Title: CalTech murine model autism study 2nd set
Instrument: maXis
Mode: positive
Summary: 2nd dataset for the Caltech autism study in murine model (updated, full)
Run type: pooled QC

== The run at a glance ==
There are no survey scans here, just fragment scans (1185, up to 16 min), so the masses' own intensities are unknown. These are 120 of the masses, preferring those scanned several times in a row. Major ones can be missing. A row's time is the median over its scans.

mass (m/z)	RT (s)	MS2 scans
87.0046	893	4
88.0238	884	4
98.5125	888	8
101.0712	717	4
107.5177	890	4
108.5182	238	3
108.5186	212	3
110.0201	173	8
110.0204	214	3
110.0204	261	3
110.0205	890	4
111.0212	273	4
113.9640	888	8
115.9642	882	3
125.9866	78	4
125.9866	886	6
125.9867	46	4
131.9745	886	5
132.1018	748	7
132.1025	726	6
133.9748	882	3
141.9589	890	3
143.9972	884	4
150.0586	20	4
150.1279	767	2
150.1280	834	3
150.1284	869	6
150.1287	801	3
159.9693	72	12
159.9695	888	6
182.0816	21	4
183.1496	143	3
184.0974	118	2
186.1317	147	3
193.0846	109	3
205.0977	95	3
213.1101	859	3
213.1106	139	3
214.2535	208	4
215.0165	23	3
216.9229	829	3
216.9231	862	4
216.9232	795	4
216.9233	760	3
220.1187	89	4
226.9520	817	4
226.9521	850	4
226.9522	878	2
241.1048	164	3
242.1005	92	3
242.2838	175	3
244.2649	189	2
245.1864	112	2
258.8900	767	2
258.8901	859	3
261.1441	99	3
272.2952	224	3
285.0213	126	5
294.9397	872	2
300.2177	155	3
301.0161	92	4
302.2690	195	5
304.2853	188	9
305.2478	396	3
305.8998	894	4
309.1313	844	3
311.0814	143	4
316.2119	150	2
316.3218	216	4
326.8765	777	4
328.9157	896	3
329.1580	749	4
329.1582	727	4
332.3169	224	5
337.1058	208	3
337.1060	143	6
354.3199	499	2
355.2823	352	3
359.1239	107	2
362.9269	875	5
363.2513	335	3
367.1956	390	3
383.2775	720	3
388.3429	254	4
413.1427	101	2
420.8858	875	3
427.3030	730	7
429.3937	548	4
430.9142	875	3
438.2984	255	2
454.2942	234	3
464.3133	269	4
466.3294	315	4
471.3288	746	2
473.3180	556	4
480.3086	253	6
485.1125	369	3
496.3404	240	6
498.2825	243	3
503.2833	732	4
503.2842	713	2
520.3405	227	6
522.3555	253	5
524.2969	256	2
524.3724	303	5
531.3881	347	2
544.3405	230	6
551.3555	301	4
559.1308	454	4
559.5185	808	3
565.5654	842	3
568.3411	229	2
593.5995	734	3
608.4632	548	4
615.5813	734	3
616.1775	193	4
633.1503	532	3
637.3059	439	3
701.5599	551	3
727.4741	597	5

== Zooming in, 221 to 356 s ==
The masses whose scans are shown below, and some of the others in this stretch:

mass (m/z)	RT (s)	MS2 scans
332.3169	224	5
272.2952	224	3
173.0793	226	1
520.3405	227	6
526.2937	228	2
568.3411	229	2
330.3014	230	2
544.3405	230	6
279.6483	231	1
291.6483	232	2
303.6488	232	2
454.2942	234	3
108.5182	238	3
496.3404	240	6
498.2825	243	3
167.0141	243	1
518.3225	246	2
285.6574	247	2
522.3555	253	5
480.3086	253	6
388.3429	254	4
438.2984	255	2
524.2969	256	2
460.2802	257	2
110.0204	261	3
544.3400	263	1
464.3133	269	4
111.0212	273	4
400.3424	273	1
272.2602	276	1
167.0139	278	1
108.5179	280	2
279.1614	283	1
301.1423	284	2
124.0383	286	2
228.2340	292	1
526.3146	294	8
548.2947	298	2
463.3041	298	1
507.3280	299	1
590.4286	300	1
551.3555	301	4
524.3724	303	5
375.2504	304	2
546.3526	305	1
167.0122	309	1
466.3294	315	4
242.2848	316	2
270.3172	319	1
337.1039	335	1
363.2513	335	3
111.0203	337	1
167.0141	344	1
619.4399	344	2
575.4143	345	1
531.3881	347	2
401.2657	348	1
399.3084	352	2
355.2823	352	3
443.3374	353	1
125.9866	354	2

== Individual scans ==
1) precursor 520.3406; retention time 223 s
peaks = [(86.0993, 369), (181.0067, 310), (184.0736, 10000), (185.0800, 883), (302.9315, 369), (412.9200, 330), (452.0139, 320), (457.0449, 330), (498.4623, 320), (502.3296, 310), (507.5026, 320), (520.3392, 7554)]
A weak lead: LPC 18:2, C26H50NO7P, [M+H]+. This scan alone may not settle the call.
Assigned peaks:
m/z 520.3392 C26H51NO7P+ precursor
m/z 184.0736 C5H15NO4P+

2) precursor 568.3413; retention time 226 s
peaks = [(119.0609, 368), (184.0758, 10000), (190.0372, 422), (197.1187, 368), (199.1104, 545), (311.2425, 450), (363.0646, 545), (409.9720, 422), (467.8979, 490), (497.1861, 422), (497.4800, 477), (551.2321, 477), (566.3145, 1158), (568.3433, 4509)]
Probably LPC 22:6, C30H50NO7P, as [M+H]+.
Assigned peaks:
m/z 568.3433 C30H51NO7P+ precursor
m/z 199.1104 C7H20O4P+
m/z 184.0758 C12H10NO+

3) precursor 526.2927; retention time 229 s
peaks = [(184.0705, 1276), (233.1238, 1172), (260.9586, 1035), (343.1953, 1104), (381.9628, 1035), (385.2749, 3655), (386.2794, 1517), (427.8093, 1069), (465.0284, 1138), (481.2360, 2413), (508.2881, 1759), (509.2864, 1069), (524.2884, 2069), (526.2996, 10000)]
The ion is best explained as C27H45NO7P+.
Assigned peaks:
m/z 526.2996 C27H45NO7P+ precursor
m/z 481.2360 C25H38O7P+ loss of C2H7N
m/z 385.2749 C25H37O3+ loss of C2H8NO4P
m/z 343.1953 C24H25NO+•

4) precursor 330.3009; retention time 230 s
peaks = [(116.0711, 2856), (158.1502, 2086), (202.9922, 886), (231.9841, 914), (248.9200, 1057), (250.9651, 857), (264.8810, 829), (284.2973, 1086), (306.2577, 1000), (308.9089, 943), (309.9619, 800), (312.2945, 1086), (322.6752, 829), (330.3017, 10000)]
Ion formula C19H40NO3+; adduct and structure open.

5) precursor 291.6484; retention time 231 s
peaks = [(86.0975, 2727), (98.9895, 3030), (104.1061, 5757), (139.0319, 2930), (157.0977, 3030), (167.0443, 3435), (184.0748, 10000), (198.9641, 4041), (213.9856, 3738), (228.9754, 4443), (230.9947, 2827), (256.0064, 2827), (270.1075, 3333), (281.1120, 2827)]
No confident match or formula.

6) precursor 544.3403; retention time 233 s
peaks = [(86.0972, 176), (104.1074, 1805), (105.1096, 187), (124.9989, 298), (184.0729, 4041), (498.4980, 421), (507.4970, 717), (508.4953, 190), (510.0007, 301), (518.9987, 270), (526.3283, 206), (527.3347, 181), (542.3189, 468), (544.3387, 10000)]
A weak lead: LPC 20:4, C28H50NO7P, [M+H]+.
Assigned peaks:
m/z 544.3387 C28H51NO7P+ precursor
m/z 526.3283 C28H49NO6P+ loss of H2O
m/z 184.0729 C5H15NO4P+
m/z 124.9989 C2H6O4P+
m/z 104.1074 C5H14NO+
m/z 86.0972 C5H12N+

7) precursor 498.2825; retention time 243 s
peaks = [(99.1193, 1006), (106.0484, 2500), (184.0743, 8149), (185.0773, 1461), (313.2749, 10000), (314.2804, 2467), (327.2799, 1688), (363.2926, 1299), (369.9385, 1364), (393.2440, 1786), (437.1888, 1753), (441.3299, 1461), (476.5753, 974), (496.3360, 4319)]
A weak lead: LPS 16:0, C22H44NO9P, [M+H]+.
Assigned peaks:
m/z 313.2749 C19H37O3+ loss of C3H8NO6P
m/z 184.0743 C5H15NO4P+

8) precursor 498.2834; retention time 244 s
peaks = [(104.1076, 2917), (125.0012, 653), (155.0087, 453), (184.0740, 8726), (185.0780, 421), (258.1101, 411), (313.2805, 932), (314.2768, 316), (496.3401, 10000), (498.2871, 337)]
Ion formula probably C22H45NO9P+. Likely class: Glycerophospholipids. This scan alone may not settle the call.
Assigned peaks:
m/z 498.2871 C22H45NO9P+ precursor
m/z 258.1101 C8H21NO6P+
m/z 184.0740 C5H15NO4P+
m/z 125.0012 C2H6O4P+
m/z 104.1076 C5H14NO+

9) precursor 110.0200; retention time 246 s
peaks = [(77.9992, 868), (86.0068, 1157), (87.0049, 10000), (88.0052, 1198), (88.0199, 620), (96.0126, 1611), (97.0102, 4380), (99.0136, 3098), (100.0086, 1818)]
Likely inorganic or metal-containing ion. This scan alone may not settle the call.

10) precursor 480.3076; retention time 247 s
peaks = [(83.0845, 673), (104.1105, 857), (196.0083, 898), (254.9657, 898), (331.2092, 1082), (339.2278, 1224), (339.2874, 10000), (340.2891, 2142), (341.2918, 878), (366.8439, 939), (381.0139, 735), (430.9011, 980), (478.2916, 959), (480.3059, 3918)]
Ion formula probably C23H47NO7P+. Likely class: Glycerophospholipids.
Assigned peaks:
m/z 480.3059 C23H47NO7P+ precursor
m/z 339.2874 C21H39O3+ loss of C2H8NO4P
m/z 339.2278 C16H36O5P+ loss of C7H11NO2
m/z 83.0845 C6H11+

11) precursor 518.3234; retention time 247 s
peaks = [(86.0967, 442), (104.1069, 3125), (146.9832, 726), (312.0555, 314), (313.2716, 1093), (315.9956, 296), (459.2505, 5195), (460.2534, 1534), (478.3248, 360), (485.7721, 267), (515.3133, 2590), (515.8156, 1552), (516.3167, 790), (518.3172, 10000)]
Mass differences fit C3H9N to 459.2505.

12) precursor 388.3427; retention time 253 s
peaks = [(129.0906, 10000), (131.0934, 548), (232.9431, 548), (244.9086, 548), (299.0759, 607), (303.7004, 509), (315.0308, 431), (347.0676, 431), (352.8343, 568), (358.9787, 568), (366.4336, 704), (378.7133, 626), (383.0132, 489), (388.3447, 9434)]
Ion formula probably C22H46NO4+.
Assigned peaks:
m/z 388.3447 C22H46NO4+ precursor
m/z 129.0906 C7H13O2+

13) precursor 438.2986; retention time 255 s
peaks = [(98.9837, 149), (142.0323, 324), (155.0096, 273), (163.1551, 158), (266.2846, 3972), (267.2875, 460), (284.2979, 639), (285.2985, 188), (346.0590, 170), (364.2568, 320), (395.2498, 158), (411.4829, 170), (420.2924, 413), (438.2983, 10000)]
A weak lead: LPE O-16:1, C21H44NO6P, [M+H]+. This scan alone may not settle the call.
Assigned peaks:
m/z 438.2983 C21H45NO6P+ precursor
m/z 266.2846 C18H36N+ loss of C3H9O6P
m/z 155.0096 C3H8O5P+

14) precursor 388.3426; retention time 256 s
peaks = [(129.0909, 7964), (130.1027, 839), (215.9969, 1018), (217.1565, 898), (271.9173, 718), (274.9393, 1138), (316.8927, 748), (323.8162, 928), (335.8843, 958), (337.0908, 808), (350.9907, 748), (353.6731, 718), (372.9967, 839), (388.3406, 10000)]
Ion formula probably C22H46NO4+.
Assigned peaks:
m/z 388.3406 C22H46NO4+ precursor
m/z 129.0909 C7H13O2+

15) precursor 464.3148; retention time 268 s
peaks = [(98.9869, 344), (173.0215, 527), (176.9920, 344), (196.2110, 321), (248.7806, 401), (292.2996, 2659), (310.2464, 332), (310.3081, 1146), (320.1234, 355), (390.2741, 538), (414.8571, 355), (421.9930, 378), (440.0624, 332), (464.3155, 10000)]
Ion formula probably C23H47NO6P+.

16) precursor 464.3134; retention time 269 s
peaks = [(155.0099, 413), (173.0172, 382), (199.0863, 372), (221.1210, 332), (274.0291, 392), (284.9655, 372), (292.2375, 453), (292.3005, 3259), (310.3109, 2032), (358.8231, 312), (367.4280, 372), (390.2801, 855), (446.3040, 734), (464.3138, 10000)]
Probably LPE O-18:2, C23H46NO6P, as [M+H]+.
Assigned peaks:
m/z 464.3138 C23H47NO6P+ precursor
m/z 446.3040 C23H45NO5P+ loss of H2O
m/z 390.2801 C20H41NO4P+ loss of C3H6O2
m/z 310.3109 C20H40NO+ loss of C3H7O5P
m/z 292.3005 C20H38N+ loss of C3H9O6P
m/z 155.0099 C3H8O5P+

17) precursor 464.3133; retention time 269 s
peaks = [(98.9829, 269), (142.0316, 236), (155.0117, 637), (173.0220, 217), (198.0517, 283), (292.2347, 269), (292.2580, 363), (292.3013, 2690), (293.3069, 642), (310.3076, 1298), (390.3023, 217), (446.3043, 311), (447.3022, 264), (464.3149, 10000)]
Probably LPE O-18:2, C23H46NO6P, as [M+H]+.
Assigned peaks:
m/z 464.3149 C23H47NO6P+ precursor
m/z 446.3043 C23H45NO5P+ loss of H2O
m/z 292.3013 C20H38N+ loss of C3H9O6P
m/z 198.0517 C5H13NO5P+
m/z 173.0220 C3H10O6P+
m/z 155.0117 C3H8O5P+

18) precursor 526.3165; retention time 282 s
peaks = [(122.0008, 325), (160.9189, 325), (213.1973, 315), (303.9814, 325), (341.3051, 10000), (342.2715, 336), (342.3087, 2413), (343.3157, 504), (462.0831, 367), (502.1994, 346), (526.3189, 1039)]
Ion formula probably C24H49NO9P+. Likely class: Glycerophospholipids.
Assigned peaks:
m/z 526.3189 C24H49NO9P+ precursor
m/z 341.3051 C21H41O3+ loss of C3H8NO6P

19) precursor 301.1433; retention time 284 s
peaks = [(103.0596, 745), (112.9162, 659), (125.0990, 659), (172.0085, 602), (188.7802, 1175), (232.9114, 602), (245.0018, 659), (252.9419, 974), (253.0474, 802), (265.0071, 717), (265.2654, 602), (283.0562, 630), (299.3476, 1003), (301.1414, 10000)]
Ion formula probably C16H22NaO4+. This scan alone may not settle the call.

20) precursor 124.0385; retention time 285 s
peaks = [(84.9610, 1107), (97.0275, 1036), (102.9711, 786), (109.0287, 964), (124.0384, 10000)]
Ion formula probably C6H6NO2+. This scan alone may not settle the call.

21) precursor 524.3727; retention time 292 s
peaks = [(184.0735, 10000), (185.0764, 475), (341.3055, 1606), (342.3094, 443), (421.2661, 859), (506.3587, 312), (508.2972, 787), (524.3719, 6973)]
Ion formula C26H55NO7P+; adduct and structure open. Likely class: Glycerophospholipids. This scan alone may not settle the call.
Assigned peaks:
m/z 341.3055 C21H41O3+ loss of C5H14NO4P
m/z 184.0735 C5H15NO4P+

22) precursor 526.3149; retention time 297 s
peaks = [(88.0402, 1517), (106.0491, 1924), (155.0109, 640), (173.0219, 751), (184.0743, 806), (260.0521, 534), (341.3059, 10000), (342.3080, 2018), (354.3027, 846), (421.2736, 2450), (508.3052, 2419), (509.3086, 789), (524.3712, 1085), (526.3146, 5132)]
Ion formula C24H49NO9P+; adduct and structure open. Likely class: Glycerophospholipids.
Assigned peaks:
m/z 526.3146 C24H49NO9P+ precursor
m/z 508.3052 C24H47NO8P+ loss of H2O
m/z 421.2736 C21H42O6P+ loss of C3H7NO3
m/z 354.3027 C21H40NO3+ loss of C3H9O6P
m/z 341.3059 C21H41O3+ loss of C3H8NO6P
m/z 260.0521 C6H15NO8P+
m/z 184.0743 C5H15NO4P+
m/z 173.0219 C3H10O6P+
m/z 155.0109 C3H8O5P+
m/z 106.0491 C3H8NO3+
m/z 88.0402 C3H6NO2+

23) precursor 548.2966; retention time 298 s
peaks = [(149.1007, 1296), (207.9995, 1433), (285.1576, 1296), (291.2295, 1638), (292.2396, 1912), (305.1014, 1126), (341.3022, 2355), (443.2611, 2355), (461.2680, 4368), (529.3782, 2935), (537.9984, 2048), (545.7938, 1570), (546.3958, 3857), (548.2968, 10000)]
A weak lead: LPS 18:0, C24H48NO9P, [M+Na]+.

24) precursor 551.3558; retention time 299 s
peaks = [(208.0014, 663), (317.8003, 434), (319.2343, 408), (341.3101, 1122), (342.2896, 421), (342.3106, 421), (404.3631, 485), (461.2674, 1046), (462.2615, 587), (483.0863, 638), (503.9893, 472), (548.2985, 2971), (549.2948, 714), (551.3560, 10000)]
Ion formula probably C29H52NaO8+. Another ion of the same compound would help confirm this.

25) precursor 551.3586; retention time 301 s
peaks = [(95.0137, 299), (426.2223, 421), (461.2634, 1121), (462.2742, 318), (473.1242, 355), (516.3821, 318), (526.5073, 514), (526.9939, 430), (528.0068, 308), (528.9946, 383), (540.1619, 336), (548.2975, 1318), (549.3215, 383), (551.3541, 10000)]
Ion formula probably C29H52NaO8+. Another ion of the same compound would help confirm this.

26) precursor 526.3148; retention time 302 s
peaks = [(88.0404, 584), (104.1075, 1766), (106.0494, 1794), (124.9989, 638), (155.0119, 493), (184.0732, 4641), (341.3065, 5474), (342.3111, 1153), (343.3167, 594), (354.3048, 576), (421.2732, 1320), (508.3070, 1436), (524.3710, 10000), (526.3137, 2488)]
Comes out with scan 23, and together they fit one molecule, C24H48NO9P, as [M+Na]+ there and [M+H]+ here. So this ion is probably C24H49NO9P+.
Assigned peaks:
m/z 526.3137 C24H49NO9P+ precursor
m/z 508.3070 C24H47NO8P+ loss of H2O
m/z 421.2732 C21H42O6P+ loss of C3H7NO3
m/z 341.3065 C21H41O3+ loss of C3H8NO6P
m/z 184.0732 C5H15NO4P+
m/z 124.9989 C2H6O4P+
m/z 106.0494 C3H8NO3+
m/z 104.1075 C5H14NO+
m/z 88.0404 C3H6NO2+

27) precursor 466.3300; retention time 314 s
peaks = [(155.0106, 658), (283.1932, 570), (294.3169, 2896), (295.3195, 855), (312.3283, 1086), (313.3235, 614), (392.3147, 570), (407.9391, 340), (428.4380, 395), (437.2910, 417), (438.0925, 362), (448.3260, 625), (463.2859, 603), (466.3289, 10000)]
A weak lead: LPE O-18:1, C23H48NO6P, [M+H]+.
Assigned peaks:
m/z 466.3289 C23H49NO6P+ precursor
m/z 312.3283 C20H42NO+ loss of C3H7O5P
m/z 294.3169 C20H40N+ loss of C3H9O6P
m/z 155.0106 C3H8O5P+

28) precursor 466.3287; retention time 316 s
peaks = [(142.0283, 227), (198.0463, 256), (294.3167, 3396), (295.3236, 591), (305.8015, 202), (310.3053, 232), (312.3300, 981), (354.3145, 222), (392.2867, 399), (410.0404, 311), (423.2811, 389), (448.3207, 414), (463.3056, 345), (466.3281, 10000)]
A weak lead: LPE O-18:1, C23H48NO6P, [M+H]+.
Assigned peaks:
m/z 466.3281 C23H49NO6P+ precursor
m/z 448.3207 C23H47NO5P+ loss of H2O
m/z 294.3167 C20H40N+ loss of C3H9O6P

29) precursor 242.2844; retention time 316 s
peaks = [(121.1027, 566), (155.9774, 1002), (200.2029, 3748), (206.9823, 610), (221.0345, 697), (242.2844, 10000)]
Ion formula C16H36N+; adduct and structure open.

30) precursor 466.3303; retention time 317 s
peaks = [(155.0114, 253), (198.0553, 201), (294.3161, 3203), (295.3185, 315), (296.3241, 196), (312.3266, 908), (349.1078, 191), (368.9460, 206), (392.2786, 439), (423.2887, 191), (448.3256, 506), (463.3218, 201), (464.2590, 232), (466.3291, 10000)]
Probably LPE O-18:1, C23H48NO6P, as [M+H]+.
Assigned peaks:
m/z 466.3291 C23H49NO6P+ precursor
m/z 423.2887 C21H44O6P+ loss of C2H5N
m/z 312.3266 C20H42NO+ loss of C3H7O5P
m/z 294.3161 C20H40N+ loss of C3H9O6P
m/z 155.0114 C3H8O5P+

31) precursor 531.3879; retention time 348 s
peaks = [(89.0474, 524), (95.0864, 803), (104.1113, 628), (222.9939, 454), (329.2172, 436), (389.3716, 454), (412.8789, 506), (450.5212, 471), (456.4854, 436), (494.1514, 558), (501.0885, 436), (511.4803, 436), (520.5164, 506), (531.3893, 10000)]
Unassigned.

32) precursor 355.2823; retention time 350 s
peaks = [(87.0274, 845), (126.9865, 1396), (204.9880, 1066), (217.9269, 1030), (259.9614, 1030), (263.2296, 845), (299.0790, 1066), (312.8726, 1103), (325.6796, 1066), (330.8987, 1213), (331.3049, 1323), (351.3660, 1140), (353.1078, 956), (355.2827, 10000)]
Ion formula probably C21H39O4+. This scan alone may not settle the call.

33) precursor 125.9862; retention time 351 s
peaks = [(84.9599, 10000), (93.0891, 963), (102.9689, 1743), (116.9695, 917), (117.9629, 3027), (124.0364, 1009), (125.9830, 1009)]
Likely inorganic or metal-containing ion. This scan alone may not settle the call.

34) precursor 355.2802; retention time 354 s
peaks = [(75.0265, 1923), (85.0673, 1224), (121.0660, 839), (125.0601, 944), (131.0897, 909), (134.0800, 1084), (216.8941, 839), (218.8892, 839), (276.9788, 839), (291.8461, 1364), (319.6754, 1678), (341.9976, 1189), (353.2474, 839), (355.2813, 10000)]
No annotation.

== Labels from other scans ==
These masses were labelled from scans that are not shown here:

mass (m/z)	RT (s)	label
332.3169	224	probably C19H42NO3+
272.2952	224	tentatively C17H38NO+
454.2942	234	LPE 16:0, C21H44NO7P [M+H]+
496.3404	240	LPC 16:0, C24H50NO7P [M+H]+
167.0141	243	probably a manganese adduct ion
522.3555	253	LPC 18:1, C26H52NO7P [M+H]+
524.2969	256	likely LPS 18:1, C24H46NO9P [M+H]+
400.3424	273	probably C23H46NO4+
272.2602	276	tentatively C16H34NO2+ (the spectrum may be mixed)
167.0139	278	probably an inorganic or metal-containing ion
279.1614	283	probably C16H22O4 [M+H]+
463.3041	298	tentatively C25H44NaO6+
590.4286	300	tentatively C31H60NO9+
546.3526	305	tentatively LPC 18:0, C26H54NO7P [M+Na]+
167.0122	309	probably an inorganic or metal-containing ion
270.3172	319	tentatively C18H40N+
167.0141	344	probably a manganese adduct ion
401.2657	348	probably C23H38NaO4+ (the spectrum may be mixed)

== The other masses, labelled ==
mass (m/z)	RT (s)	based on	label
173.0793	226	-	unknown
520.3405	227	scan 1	tentatively LPC 18:2, C26H50NO7P [M+H]+
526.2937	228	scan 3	C27H45NO7P+
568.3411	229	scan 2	likely LPC 22:6, C30H50NO7P [M+H]+
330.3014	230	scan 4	probably C19H40NO3+
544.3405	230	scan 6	tentatively LPC 20:4, C28H50NO7P [M+H]+
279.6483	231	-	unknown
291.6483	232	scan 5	unknown
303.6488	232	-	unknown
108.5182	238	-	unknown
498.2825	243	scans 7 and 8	tentatively LPS 16:0, C22H44NO9P [M+H]+
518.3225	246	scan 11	unknown
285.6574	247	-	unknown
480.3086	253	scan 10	tentatively C23H47NO7P+
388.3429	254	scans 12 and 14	tentatively C22H46NO4+
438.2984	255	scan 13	tentatively LPE O-16:1, C21H44NO6P [M+H]+
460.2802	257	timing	probably [M+Na]+ of the molecule that gives 438.2984 (tentatively LPE O-16:1)
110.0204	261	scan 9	probably an inorganic or metal-containing ion
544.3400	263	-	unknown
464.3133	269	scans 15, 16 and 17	likely LPE O-18:2, C23H46NO6P [M+H]+
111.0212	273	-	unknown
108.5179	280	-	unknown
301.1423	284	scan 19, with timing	probably [M+Na]+ of the molecule that gives 279.1614 (C16H22O4)
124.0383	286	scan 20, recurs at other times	tentatively C6H6NO2+ (perhaps background, or a peak's tail)
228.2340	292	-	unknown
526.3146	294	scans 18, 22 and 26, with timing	probably [M+H]+ of the molecule that gives 548.2947 (tentatively LPS 18:0)
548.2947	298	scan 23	tentatively LPS 18:0, C24H48NO9P [M+Na]+
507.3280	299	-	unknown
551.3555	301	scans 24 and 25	tentatively C29H52NaO8+
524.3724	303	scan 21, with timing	probably [M+H]+ of the molecule that gives 546.3526 (tentatively LPC 18:0)
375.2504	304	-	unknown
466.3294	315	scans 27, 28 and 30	likely LPE O-18:1, C23H48NO6P [M+H]+
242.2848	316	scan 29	probably C16H36N+
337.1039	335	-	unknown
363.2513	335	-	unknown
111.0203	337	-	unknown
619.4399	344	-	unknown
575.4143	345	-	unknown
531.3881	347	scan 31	unknown
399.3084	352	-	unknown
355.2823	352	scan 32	tentatively C21H39O4+
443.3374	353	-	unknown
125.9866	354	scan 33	probably an inorganic or metal-containing ion

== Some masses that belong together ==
- At 255 s, 2 masses probably come from one molecule, tentatively LPE O-16:1 (C21H44NO6P): 438.2984 [M+H]+ and 460.2802 [M+Na]+.
- At 283 s, 2 masses probably come from one molecule, C16H22O4: 279.1614 [M+H]+ and 301.1423 [M+Na]+.
- At 298 s, 2 masses probably come from one molecule, tentatively LPS 18:0 (C24H48NO9P): 548.2947 [M+Na]+ and 526.3146 [M+H]+.
- At 305 s, 2 masses probably come from one molecule, tentatively LPC 18:0 (C26H54NO7P): 546.3526 [M+Na]+ and 524.3724 [M+H]+.